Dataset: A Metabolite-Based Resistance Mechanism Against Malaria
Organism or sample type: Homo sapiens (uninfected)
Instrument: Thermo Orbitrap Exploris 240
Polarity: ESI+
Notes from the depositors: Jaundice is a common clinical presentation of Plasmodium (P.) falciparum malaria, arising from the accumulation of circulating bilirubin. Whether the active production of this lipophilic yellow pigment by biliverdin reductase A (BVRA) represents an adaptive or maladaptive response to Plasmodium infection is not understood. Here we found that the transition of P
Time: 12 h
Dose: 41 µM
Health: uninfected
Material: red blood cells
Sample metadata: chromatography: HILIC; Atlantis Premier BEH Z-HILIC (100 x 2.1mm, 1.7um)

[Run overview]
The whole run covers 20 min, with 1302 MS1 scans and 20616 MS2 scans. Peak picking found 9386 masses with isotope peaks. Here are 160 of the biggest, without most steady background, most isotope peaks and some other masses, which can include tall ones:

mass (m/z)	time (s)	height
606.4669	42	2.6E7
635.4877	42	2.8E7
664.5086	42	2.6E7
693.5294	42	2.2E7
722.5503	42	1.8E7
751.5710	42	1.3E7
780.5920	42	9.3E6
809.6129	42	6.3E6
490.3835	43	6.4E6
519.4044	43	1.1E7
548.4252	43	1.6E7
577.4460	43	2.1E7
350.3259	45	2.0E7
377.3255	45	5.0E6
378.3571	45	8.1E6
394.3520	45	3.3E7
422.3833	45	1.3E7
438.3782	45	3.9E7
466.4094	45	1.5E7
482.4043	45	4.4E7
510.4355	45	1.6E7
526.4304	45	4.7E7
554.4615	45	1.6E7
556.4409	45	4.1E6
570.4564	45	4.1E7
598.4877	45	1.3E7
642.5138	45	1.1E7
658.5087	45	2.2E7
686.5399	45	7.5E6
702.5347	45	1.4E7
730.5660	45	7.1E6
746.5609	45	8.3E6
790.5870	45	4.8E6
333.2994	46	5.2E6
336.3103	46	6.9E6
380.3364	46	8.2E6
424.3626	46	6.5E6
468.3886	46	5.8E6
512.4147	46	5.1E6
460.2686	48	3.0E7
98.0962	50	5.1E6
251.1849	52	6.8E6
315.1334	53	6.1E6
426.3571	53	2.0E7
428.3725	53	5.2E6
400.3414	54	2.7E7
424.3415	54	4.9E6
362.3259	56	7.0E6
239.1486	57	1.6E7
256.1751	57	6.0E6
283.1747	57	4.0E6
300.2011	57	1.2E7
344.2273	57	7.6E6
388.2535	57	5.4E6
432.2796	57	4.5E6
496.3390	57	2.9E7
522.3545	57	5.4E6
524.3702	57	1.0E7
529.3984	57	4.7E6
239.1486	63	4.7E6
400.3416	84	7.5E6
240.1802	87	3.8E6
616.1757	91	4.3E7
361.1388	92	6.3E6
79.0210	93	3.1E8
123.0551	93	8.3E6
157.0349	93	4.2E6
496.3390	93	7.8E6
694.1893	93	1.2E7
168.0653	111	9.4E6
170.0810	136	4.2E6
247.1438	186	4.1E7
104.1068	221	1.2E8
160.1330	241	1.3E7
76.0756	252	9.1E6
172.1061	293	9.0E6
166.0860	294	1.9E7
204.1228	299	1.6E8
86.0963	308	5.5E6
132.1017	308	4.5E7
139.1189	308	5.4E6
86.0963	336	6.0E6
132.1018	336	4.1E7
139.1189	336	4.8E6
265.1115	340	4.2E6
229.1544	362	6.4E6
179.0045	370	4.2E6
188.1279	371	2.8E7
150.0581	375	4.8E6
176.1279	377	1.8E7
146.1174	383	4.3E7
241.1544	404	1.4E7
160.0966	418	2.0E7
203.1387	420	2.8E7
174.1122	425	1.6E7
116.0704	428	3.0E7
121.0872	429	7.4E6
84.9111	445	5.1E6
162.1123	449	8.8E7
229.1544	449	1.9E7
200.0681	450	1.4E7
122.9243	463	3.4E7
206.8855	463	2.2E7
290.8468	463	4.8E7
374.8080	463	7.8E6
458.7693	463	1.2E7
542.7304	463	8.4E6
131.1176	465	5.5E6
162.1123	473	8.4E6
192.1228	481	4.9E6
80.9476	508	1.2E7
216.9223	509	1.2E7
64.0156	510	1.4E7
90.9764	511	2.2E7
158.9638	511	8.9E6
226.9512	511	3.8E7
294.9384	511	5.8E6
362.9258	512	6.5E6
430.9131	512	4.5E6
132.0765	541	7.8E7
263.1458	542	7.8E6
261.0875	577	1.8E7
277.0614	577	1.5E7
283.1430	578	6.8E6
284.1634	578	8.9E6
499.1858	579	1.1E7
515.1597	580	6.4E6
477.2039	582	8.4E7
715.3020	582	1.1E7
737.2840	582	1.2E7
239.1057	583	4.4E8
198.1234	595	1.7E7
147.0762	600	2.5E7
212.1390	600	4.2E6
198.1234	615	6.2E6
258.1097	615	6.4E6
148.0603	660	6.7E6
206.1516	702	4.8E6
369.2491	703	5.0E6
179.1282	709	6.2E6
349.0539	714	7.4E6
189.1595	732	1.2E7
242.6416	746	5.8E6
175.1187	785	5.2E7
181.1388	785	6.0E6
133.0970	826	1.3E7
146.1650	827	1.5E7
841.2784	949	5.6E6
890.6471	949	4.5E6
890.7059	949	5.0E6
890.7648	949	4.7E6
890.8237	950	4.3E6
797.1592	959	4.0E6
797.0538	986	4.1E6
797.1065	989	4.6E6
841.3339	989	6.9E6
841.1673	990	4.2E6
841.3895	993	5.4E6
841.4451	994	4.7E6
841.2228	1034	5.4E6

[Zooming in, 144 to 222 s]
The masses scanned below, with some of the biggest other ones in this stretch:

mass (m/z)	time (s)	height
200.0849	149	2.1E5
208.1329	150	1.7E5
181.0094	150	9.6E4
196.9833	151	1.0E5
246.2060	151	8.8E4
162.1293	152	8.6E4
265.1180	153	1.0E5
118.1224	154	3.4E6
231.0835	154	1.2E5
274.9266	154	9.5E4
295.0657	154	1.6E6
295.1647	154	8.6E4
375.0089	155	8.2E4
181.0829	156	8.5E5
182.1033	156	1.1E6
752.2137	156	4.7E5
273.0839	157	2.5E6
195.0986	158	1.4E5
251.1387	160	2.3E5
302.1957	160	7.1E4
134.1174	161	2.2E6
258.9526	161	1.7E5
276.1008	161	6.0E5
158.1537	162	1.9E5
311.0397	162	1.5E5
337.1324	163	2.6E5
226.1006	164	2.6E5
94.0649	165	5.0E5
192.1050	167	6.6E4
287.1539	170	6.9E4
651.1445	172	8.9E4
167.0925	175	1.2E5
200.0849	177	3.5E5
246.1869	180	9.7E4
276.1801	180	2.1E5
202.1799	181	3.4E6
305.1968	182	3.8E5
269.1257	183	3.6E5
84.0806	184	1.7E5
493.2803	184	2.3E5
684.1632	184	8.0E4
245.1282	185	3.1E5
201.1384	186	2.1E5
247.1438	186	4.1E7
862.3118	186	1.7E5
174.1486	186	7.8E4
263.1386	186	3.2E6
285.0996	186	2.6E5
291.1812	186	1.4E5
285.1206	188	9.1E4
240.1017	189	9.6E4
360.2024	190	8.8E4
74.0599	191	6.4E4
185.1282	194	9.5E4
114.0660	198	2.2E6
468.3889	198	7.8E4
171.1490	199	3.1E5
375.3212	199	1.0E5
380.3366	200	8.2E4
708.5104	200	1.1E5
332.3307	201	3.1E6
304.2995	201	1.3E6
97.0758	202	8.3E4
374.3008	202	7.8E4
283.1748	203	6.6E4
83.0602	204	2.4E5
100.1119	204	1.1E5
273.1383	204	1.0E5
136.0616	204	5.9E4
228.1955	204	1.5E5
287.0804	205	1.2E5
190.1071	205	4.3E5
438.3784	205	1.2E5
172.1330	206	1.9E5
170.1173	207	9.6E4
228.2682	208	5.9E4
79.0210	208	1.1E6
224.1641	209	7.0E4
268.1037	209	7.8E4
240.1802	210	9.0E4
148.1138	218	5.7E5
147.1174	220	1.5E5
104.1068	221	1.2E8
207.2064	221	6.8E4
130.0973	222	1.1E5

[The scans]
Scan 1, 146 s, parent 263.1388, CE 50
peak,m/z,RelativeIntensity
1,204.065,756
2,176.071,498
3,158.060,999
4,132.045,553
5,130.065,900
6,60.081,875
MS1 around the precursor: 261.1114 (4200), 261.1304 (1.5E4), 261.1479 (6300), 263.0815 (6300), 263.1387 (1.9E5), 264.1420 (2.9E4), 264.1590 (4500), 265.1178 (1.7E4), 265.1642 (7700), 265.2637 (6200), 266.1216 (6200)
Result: Composition C14H19N2O3+; not identified further. (p = 1.00).
Peak assignments: 60.081: C3H10N+; 130.065: C9H8N+; 132.045: C8H6NO+; 158.060: C10H8NO+; 176.071: C10H10NO2+; 204.065: C11H10NO3+

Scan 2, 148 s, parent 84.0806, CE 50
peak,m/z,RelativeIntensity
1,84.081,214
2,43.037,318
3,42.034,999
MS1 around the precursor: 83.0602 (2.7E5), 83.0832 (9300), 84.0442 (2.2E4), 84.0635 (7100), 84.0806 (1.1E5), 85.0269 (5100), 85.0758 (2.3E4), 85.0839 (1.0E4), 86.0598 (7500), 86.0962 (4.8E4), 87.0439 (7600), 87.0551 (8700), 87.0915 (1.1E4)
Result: Composition C5H10N+; not identified further. Possibly formed in the source. (p = 0.98).
Peak assignments: 42.034: C2H4N+; 84.081: C5H10N+ precursor

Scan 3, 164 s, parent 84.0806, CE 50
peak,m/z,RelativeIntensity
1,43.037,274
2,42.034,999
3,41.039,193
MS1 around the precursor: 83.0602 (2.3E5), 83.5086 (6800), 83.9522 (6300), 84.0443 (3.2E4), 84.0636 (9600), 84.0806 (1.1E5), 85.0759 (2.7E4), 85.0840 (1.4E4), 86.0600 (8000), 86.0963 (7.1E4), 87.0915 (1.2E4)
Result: Composition C5H10N+; not identified further. Possibly formed in the source. (p = 0.98).
Peak assignments: 41.039: C3H5+; 42.034: C2H4N+

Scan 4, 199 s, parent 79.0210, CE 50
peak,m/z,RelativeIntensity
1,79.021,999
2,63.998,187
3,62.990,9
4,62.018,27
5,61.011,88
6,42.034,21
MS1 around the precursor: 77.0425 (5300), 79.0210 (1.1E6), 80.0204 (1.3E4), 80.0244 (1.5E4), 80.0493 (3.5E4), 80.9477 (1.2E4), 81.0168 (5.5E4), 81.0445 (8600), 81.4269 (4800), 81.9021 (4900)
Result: Likely Dimethyl sulfoxide, C[S+](C)[O-] (C2H6OS, [M+H]+). (p = 0.90).
Peak assignments: 61.011: C2H5S+; 62.990: CH3OS+; 79.021: C2H7OS+ precursor
Structure candidates for C2H6OS [M+H]+, most likely first: Dimethyl sulfoxide, C[S+](C)[O-], p=0.90; something else, p=0.10

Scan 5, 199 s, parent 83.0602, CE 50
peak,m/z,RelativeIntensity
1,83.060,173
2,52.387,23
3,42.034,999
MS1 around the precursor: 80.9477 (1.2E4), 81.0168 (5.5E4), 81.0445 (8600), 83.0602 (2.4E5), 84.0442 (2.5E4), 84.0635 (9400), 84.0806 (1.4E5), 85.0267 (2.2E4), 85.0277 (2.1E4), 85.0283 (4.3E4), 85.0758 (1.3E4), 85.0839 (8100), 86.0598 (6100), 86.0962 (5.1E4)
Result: Composition C4H7N2+; not identified further. A better scan would help confirm this. (p = 0.97).
Peak assignments: 42.034: C2H4N+; 83.060: C4H7N2+ precursor

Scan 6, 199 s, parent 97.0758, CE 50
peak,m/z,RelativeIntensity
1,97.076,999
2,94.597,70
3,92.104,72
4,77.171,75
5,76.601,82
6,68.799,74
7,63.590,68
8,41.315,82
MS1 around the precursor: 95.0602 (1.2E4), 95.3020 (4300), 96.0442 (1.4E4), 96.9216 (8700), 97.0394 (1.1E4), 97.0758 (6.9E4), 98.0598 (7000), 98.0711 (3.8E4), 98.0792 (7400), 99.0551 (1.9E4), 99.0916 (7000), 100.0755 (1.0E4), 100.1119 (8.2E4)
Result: Ion formula probably C5H9N2+. A better scan would help confirm this.

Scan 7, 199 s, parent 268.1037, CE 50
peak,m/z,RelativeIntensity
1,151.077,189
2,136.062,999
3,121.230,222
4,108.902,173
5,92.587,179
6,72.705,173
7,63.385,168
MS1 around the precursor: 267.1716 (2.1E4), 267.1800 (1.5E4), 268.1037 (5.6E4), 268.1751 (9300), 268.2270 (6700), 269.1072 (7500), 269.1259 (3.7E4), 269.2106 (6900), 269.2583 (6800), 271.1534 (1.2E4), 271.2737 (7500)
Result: Ion formula probably C10H14N5O4+. Some main peaks are unassigned, so the spectrum may be mixed.

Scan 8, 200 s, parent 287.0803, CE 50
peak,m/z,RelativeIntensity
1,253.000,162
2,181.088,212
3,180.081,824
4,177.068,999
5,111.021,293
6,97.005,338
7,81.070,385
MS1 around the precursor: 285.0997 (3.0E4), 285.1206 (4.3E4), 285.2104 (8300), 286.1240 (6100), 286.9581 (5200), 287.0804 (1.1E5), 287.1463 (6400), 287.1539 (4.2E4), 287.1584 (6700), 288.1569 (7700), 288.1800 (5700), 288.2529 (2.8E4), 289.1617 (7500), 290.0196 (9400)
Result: Ion formula probably C9H21O6P2+. (p = 0.70).
Peak assignments: 81.070: C6H9+; 97.005: CH6O3P+; 111.021: C2H8O3P+; 177.068: C7H14O3P+
Structure candidates for C9H20O6P2 [M+H]+, most likely first: CCC1(COP(C)(=O)OC)COP(C)(=O)OC1, p=0.38; something else, p=0.62

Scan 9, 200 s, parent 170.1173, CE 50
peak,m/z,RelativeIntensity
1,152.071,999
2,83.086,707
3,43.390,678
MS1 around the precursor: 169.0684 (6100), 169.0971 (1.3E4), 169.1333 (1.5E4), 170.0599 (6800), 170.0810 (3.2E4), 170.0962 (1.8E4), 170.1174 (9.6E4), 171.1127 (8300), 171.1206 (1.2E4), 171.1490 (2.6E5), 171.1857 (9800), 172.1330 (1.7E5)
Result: Ion formula probably C9H16NO2+. Some main peaks are unassigned, so the spectrum may be mixed.

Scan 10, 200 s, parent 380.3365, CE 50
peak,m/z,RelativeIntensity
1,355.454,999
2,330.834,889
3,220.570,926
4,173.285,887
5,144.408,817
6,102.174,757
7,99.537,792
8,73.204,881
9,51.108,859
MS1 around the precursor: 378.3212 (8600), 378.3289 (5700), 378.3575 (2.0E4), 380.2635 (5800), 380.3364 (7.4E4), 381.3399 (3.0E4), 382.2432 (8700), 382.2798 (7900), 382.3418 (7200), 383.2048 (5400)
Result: Ion formula probably C20H46NO5+. A better scan would help confirm this. Some main peaks are unassigned, so the spectrum may be mixed.

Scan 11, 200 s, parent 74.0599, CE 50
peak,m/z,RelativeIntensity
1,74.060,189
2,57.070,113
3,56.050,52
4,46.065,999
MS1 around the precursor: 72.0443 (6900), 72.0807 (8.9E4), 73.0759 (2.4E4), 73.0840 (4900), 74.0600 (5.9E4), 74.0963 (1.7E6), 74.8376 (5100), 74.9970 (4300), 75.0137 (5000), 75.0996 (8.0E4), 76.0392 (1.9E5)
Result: C3H8NO+; most likely C3H7NO as [M+H]+. No structure assigned. (p = 0.98) The spectrum may be mixed.
Peak assignments: 46.065: C2H8N+; 56.050: C3H6N+; 74.060: C3H8NO+ precursor
Structure candidates for C3H7NO [M+H]+, most likely first: Dimethylformamide, CN(C)C=O, p=0.49; N-Methylacetamide, CNC(C)=O, p=0.11; something else, p=0.40

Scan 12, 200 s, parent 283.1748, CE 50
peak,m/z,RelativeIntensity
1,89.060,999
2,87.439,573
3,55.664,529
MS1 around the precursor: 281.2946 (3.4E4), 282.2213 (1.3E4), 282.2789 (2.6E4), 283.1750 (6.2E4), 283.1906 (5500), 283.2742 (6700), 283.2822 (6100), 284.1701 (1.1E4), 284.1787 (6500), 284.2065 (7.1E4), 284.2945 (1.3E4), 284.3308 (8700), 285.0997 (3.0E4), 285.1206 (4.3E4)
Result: Composition C12H27O7+; not identified further. A better scan would help confirm this.

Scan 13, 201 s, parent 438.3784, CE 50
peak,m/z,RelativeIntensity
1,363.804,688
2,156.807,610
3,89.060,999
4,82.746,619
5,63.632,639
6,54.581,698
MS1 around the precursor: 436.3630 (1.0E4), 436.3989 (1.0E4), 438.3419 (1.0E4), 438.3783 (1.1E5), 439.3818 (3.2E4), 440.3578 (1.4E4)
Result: Ion formula probably C23H52NO6+. A better scan would help confirm this. Some main peaks are unassigned, so the spectrum may be mixed.

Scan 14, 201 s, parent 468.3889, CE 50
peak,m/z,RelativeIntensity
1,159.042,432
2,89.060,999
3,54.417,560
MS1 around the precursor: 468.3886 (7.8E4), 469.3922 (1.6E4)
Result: Ion formula probably C24H54NO7+. A better scan would help confirm this. (p = 0.69).
Structure candidates for C24H50O7 [M+NH4]+, most likely first: Hexaethylene glycol monododecyl ether, CCCCCCCCCCCCOCCOCCOCCOCCOCCOCCO, p=0.17; something else, p=0.83

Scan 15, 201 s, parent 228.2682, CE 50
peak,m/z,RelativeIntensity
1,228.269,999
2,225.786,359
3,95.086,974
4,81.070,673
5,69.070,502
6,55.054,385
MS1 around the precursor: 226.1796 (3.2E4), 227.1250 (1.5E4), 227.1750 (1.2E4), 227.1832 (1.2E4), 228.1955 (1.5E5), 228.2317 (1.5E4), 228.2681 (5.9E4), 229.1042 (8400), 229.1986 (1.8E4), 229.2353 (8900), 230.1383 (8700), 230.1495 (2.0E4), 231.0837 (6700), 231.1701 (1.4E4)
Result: C15H34N+; most likely C15H30 as [M+NH4]+. No structure assigned. The spectrum may be mixed.

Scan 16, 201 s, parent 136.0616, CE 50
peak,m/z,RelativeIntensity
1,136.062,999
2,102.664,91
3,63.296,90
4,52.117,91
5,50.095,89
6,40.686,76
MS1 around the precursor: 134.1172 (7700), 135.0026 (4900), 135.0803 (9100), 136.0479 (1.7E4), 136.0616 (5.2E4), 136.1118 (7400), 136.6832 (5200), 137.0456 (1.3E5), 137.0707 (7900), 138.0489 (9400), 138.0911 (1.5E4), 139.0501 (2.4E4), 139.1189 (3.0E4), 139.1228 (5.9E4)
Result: Composition C5H6N5+; not identified further. A better scan would help confirm this.

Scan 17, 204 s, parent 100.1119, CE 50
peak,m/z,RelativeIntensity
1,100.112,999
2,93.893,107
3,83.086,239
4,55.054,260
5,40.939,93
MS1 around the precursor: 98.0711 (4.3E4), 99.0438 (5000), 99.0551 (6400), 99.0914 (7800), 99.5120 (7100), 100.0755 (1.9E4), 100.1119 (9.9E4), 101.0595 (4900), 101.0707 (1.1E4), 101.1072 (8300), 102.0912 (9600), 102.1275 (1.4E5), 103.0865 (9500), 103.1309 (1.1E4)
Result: Composition C6H14N+; not identified further. (p = 1.00). Likely class: Organonitrogen compounds.
Peak assignments: 55.054: C4H7+; 83.086: C6H11+; 100.112: C6H14N+ precursor

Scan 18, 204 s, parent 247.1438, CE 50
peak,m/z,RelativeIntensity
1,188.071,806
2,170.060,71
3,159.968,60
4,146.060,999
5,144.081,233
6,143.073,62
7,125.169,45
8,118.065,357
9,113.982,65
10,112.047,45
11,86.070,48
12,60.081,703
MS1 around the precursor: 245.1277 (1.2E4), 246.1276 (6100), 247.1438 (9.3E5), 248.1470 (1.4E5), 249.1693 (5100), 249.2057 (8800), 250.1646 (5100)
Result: Putatively Hypaphorine (C14H18N2O2, [M+H]+): C[N+](C)(C)C(Cc1c[nH]c2ccccc12)C(=O)[O-].
Peak assignments: 60.081: C3H10N+ protonated trimethylamine; 118.065: C8H8N+ from *c1c[nH]c2ccccc12; 144.081: C10H10N+; 146.060: C9H8NO+; 170.060: C11H8NO+; 188.071: C11H10NO2+

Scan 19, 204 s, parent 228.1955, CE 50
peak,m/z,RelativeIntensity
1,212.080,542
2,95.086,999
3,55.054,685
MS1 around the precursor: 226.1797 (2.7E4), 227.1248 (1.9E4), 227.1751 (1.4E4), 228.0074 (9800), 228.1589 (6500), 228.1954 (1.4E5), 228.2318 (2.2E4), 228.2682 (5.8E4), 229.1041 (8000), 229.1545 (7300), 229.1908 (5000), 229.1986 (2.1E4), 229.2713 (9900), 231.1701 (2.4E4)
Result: Composition C13H26NO2+; not identified further. (p = 0.99).
Peak assignments: 55.054: C4H7+; 95.086: C7H11+

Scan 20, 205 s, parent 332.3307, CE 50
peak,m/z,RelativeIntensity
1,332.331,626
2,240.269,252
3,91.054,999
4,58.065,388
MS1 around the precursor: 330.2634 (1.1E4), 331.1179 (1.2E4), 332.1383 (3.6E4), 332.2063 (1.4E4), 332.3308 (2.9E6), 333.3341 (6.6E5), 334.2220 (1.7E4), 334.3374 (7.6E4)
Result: Benzyl-dimethyl-tetradecylammonium, CCCCCCCCCCCCCC[N+](C)(C)Cc1ccccc1 or a close isomer (C23H42N, [M]+). (p = 0.97).
Peak assignments: 58.065: C3H8N+; 91.054: C7H7+; 240.269: C16H34N+; 332.331: C23H42N+ precursor

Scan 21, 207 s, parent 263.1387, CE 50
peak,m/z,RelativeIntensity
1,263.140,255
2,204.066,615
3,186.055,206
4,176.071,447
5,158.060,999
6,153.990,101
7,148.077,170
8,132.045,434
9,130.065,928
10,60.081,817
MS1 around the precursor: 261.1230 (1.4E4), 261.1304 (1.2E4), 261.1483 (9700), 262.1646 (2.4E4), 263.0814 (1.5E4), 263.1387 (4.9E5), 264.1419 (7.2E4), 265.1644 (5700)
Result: Composition C14H19N2O3+; not identified further. (p = 1.00).
Peak assignments: 60.081: C3H10N+; 130.065: C9H8N+; 132.045: C8H6NO+; 158.060: C10H8NO+; 176.071: C10H10NO2+; 186.055: C11H8NO2+; 204.066: C11H10NO3+; 263.140: C14H19N2O3+ precursor

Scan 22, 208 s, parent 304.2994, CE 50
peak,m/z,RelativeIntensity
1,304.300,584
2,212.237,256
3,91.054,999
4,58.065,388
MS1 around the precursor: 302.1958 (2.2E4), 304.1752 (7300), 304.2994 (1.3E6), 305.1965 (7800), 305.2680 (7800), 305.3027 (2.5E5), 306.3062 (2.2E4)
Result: Benzododecinium, CCCCCCCCCCCC[N+](C)(C)Cc1ccccc1 or a close isomer (C21H38N, [M]+). (p = 0.97).
Peak assignments: 58.065: C3H8N+; 91.054: C7H7+; 212.237: C14H30N+; 304.300: C21H38N+ precursor

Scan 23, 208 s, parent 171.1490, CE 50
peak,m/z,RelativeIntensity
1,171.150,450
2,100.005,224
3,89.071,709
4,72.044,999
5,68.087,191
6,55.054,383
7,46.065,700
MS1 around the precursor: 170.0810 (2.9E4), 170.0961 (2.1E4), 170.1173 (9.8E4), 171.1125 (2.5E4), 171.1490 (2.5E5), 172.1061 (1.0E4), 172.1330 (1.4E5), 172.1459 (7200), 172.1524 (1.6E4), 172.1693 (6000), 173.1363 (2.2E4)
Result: C9H18N2O, seen as [M+H]+; assigned to 3-Cyclohexyl-1,1-dimethylurea, CN(C)C(=O)NC1CCCCC1. (p = 0.90).
Peak assignments: 46.065: C2H8N+; 55.054: C4H7+; 72.044: C3H6NO+; 89.071: C3H9N2O+; 171.150: C9H19N2O+ precursor
Structure candidates for C9H18N2O [M+H]+, most likely first: 3-Cyclohexyl-1,1-dimethylurea, CN(C)C(=O)NC1CCCCC1, p=0.90; something else, p=0.10

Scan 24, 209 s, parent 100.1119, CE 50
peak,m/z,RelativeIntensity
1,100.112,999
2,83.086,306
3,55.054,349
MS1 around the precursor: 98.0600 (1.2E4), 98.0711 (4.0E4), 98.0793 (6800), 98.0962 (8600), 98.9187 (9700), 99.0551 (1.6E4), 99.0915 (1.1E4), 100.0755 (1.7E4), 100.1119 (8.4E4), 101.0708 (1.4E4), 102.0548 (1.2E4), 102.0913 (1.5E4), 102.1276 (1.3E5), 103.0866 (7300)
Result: Composition C6H14N+; not identified further. (p = 1.00).
Peak assignments: 55.054: C4H7+; 83.086: C6H11+; 100.112: C6H14N+ precursor

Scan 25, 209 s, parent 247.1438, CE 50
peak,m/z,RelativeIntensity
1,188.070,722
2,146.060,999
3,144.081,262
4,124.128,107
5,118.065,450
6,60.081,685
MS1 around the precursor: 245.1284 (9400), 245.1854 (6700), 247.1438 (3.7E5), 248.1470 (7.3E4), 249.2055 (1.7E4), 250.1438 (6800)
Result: C14H18N2O2, seen as [M+H]+. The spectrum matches Hypaphorine, C[N+](C)(C)C(Cc1c[nH]c2ccccc12)C(=O)[O-] (MSI level 2).
Peak assignments: 60.081: C3H10N+ protonated trimethylamine; 118.065: C8H8N+ from *c1c[nH]c2ccccc12; 144.081: C10H10N+; 146.060: C9H8NO+; 188.070: C11H10NO2+

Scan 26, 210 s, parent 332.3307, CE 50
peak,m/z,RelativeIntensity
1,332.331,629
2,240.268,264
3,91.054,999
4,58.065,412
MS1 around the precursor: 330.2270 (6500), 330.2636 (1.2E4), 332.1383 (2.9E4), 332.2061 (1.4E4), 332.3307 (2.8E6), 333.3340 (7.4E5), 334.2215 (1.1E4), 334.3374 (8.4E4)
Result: Benzyl-dimethyl-tetradecylammonium, CCCCCCCCCCCCCC[N+](C)(C)Cc1ccccc1 or a close isomer (C23H42N, [M]+). (p = 0.97).
Peak assignments: 58.065: C3H8N+; 91.054: C7H7+; 240.268: C16H34N+; 332.331: C23H42N+ precursor

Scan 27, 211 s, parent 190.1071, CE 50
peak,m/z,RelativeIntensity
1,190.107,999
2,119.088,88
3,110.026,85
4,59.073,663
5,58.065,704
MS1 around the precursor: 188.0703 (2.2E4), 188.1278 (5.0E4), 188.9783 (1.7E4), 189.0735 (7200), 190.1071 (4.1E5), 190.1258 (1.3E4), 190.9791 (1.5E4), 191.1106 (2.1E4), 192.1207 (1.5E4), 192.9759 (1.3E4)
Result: Composition C8H16NO4+; not identified further. (p = 0.98).
Peak assignments: 58.065: C3H8N+; 190.107: C8H16NO4+ precursor

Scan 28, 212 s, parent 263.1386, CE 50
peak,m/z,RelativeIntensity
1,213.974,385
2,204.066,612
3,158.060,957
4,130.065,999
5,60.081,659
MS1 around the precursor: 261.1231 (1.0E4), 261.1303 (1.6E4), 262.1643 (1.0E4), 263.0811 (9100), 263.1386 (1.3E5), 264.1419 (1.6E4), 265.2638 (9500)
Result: Ion formula probably C14H19N2O3+. (p = 0.71).
Peak assignments: 60.081: C3H10N+; 130.065: C9H8N+; 158.060: C10H8NO+; 204.066: C11H10NO3+

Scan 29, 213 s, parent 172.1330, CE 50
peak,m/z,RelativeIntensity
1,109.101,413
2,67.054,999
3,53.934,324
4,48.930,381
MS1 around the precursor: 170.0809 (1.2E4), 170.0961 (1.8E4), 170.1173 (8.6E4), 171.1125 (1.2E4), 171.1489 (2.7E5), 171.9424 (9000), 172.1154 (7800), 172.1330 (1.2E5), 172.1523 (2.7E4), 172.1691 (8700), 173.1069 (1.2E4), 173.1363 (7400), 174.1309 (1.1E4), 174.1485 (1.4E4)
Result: Composition C9H18NO2+; not identified further. (p = 0.99).
Peak assignments: 67.054: C5H7+; 109.101: C8H13+

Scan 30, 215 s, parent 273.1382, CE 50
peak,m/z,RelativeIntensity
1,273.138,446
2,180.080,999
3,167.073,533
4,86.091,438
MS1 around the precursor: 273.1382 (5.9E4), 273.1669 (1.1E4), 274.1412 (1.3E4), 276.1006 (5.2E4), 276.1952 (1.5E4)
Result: Composition C19H17N2+; not identified further. (p = 0.95).
Peak assignments: 167.073: C12H9N+•; 180.080: C13H10N+; 273.138: C19H17N2+ precursor
Structure candidates for C19H16N2 [M+H]+, most likely first: N,N'-diphenylbenzenecarboximidamide, c1ccc(N=C(Nc2ccccc2)c2ccccc2)cc1, p=0.28; N-(benzhydrylideneamino)aniline, c1ccc(NN=C(c2ccccc2)c2ccccc2)cc1, p=0.04; something else, p=0.68

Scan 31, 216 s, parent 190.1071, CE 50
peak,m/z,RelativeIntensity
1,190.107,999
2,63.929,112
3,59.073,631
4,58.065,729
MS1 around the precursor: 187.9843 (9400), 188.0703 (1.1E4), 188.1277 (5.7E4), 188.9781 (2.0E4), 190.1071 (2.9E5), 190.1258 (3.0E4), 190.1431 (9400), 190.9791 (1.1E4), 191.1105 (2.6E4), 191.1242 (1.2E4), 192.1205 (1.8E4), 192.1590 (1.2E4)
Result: Composition C8H16NO4+; not identified further. (p = 0.99).
Peak assignments: 58.065: C3H8N+; 190.107: C8H16NO4+ precursor

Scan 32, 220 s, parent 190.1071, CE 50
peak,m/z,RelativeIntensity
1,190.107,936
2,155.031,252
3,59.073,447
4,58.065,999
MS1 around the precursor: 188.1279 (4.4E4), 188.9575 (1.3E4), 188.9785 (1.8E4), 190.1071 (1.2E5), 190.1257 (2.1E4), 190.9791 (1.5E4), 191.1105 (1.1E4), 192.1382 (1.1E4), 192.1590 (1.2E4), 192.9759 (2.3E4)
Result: Composition C8H16NO4+; not identified further. (p = 0.98).
Peak assignments: 58.065: C3H8N+; 190.107: C8H16NO4+ precursor

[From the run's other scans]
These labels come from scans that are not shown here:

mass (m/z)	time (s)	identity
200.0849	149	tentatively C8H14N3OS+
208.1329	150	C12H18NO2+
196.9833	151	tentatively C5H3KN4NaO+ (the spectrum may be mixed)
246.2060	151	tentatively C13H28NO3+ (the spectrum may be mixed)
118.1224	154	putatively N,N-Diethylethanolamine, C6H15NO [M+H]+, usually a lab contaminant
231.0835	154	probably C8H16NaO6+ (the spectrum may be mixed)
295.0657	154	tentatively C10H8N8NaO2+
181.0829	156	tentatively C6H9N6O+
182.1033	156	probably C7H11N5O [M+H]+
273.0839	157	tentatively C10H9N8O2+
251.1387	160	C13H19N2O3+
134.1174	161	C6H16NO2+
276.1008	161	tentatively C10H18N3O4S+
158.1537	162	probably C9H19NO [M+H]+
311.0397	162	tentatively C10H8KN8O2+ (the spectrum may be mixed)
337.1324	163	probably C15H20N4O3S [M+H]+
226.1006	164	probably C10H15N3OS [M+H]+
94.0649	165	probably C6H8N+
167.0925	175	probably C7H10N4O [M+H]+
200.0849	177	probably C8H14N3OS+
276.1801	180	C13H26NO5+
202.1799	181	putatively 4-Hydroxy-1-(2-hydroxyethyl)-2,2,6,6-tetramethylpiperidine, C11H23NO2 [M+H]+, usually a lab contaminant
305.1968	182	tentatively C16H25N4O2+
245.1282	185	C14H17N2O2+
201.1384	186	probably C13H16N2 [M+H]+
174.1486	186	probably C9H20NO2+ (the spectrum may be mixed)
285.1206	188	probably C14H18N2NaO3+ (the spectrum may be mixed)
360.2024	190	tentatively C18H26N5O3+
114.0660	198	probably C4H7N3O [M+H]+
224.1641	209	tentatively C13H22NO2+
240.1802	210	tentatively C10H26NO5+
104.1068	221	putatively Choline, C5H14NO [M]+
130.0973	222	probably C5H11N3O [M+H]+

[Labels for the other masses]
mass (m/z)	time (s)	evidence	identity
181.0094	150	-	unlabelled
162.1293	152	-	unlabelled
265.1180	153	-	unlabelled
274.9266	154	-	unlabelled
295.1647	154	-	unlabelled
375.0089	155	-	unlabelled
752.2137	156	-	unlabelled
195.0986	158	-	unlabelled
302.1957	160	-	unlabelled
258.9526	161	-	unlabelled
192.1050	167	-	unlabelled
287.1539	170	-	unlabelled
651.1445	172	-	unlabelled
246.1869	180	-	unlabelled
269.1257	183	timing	probably [M+Na]+ of the molecule that gives 247.1438 (putatively Hypaphorine)
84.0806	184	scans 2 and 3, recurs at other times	C5H10N+ (perhaps background, or a peak's tail)
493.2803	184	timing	probably [2M+H]+ of the molecule that gives 247.1438 (putatively Hypaphorine)
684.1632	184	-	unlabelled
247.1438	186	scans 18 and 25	putatively Hypaphorine, C14H18N2O2 [M+H]+
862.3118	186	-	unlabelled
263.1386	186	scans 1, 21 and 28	C14H19N2O3+
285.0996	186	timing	probably [M+K]+ of the molecule that gives 247.1438 (putatively Hypaphorine)
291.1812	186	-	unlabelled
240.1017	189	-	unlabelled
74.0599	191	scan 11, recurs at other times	probably C3H7NO [M+H]+ (the spectrum may be mixed) (perhaps background, or a peak's tail)
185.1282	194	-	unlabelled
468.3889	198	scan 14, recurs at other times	tentatively C24H54NO7+ (perhaps background, or a peak's tail)
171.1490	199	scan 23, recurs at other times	3-Cyclohexyl-1,1-dimethylurea, C9H18N2O [M+H]+ (perhaps background, or a peak's tail)
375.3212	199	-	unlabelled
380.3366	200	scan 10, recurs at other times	tentatively C20H46NO5+ (the spectrum may be mixed) (perhaps background, or a peak's tail)
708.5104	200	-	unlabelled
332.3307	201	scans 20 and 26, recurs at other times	Benzyl-dimethyl-tetradecylammonium or an isomer, C23H42N [M]+, usually a lab contaminant (perhaps background, or a peak's tail)
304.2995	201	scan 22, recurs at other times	Benzododecinium or an isomer, C21H38N [M]+, usually a lab contaminant (perhaps background, or a peak's tail)
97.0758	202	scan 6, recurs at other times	tentatively C5H9N2+ (perhaps background, or a peak's tail)
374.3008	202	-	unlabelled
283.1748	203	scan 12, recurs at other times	probably C12H27O7+ (perhaps background, or a peak's tail)
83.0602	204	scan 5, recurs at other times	probably C4H7N2+ (perhaps background, or a peak's tail)
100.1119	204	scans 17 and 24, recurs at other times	C6H14N+ (perhaps background, or a peak's tail)
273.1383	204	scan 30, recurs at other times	C19H17N2+ (perhaps background, or a peak's tail)
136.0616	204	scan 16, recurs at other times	probably C5H6N5+ (perhaps background, or a peak's tail)
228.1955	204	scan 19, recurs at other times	C13H26NO2+ (perhaps background, or a peak's tail)
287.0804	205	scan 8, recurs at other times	tentatively C9H21O6P2+ (perhaps background, or a peak's tail)
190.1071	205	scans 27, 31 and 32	C8H16NO4+
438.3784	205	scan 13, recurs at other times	tentatively C23H52NO6+ (the spectrum may be mixed) (perhaps background, or a peak's tail)
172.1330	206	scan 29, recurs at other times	C9H18NO2+ (perhaps background, or a peak's tail)
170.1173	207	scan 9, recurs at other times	tentatively C9H16NO2+ (the spectrum may be mixed) (perhaps background, or a peak's tail)
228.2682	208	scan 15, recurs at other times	probably C15H30 [M+NH4]+ (the spectrum may be mixed) (perhaps background, or a peak's tail)
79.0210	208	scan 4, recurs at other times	likely Dimethyl sulfoxide, C2H6OS [M+H]+, usually a lab contaminant (perhaps background, or a peak's tail)
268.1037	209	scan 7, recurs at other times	tentatively C10H14N5O4+ (the spectrum may be mixed) (perhaps background, or a peak's tail)
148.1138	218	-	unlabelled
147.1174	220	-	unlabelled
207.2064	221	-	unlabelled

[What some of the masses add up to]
- At 186 s, 4 masses probably come from one molecule, putatively Hypaphorine (C14H18N2O2): 247.1438 [M+H]+, 269.1257 [M+Na]+, 285.0996 [M+K]+ and 493.2803 [2M+H]+.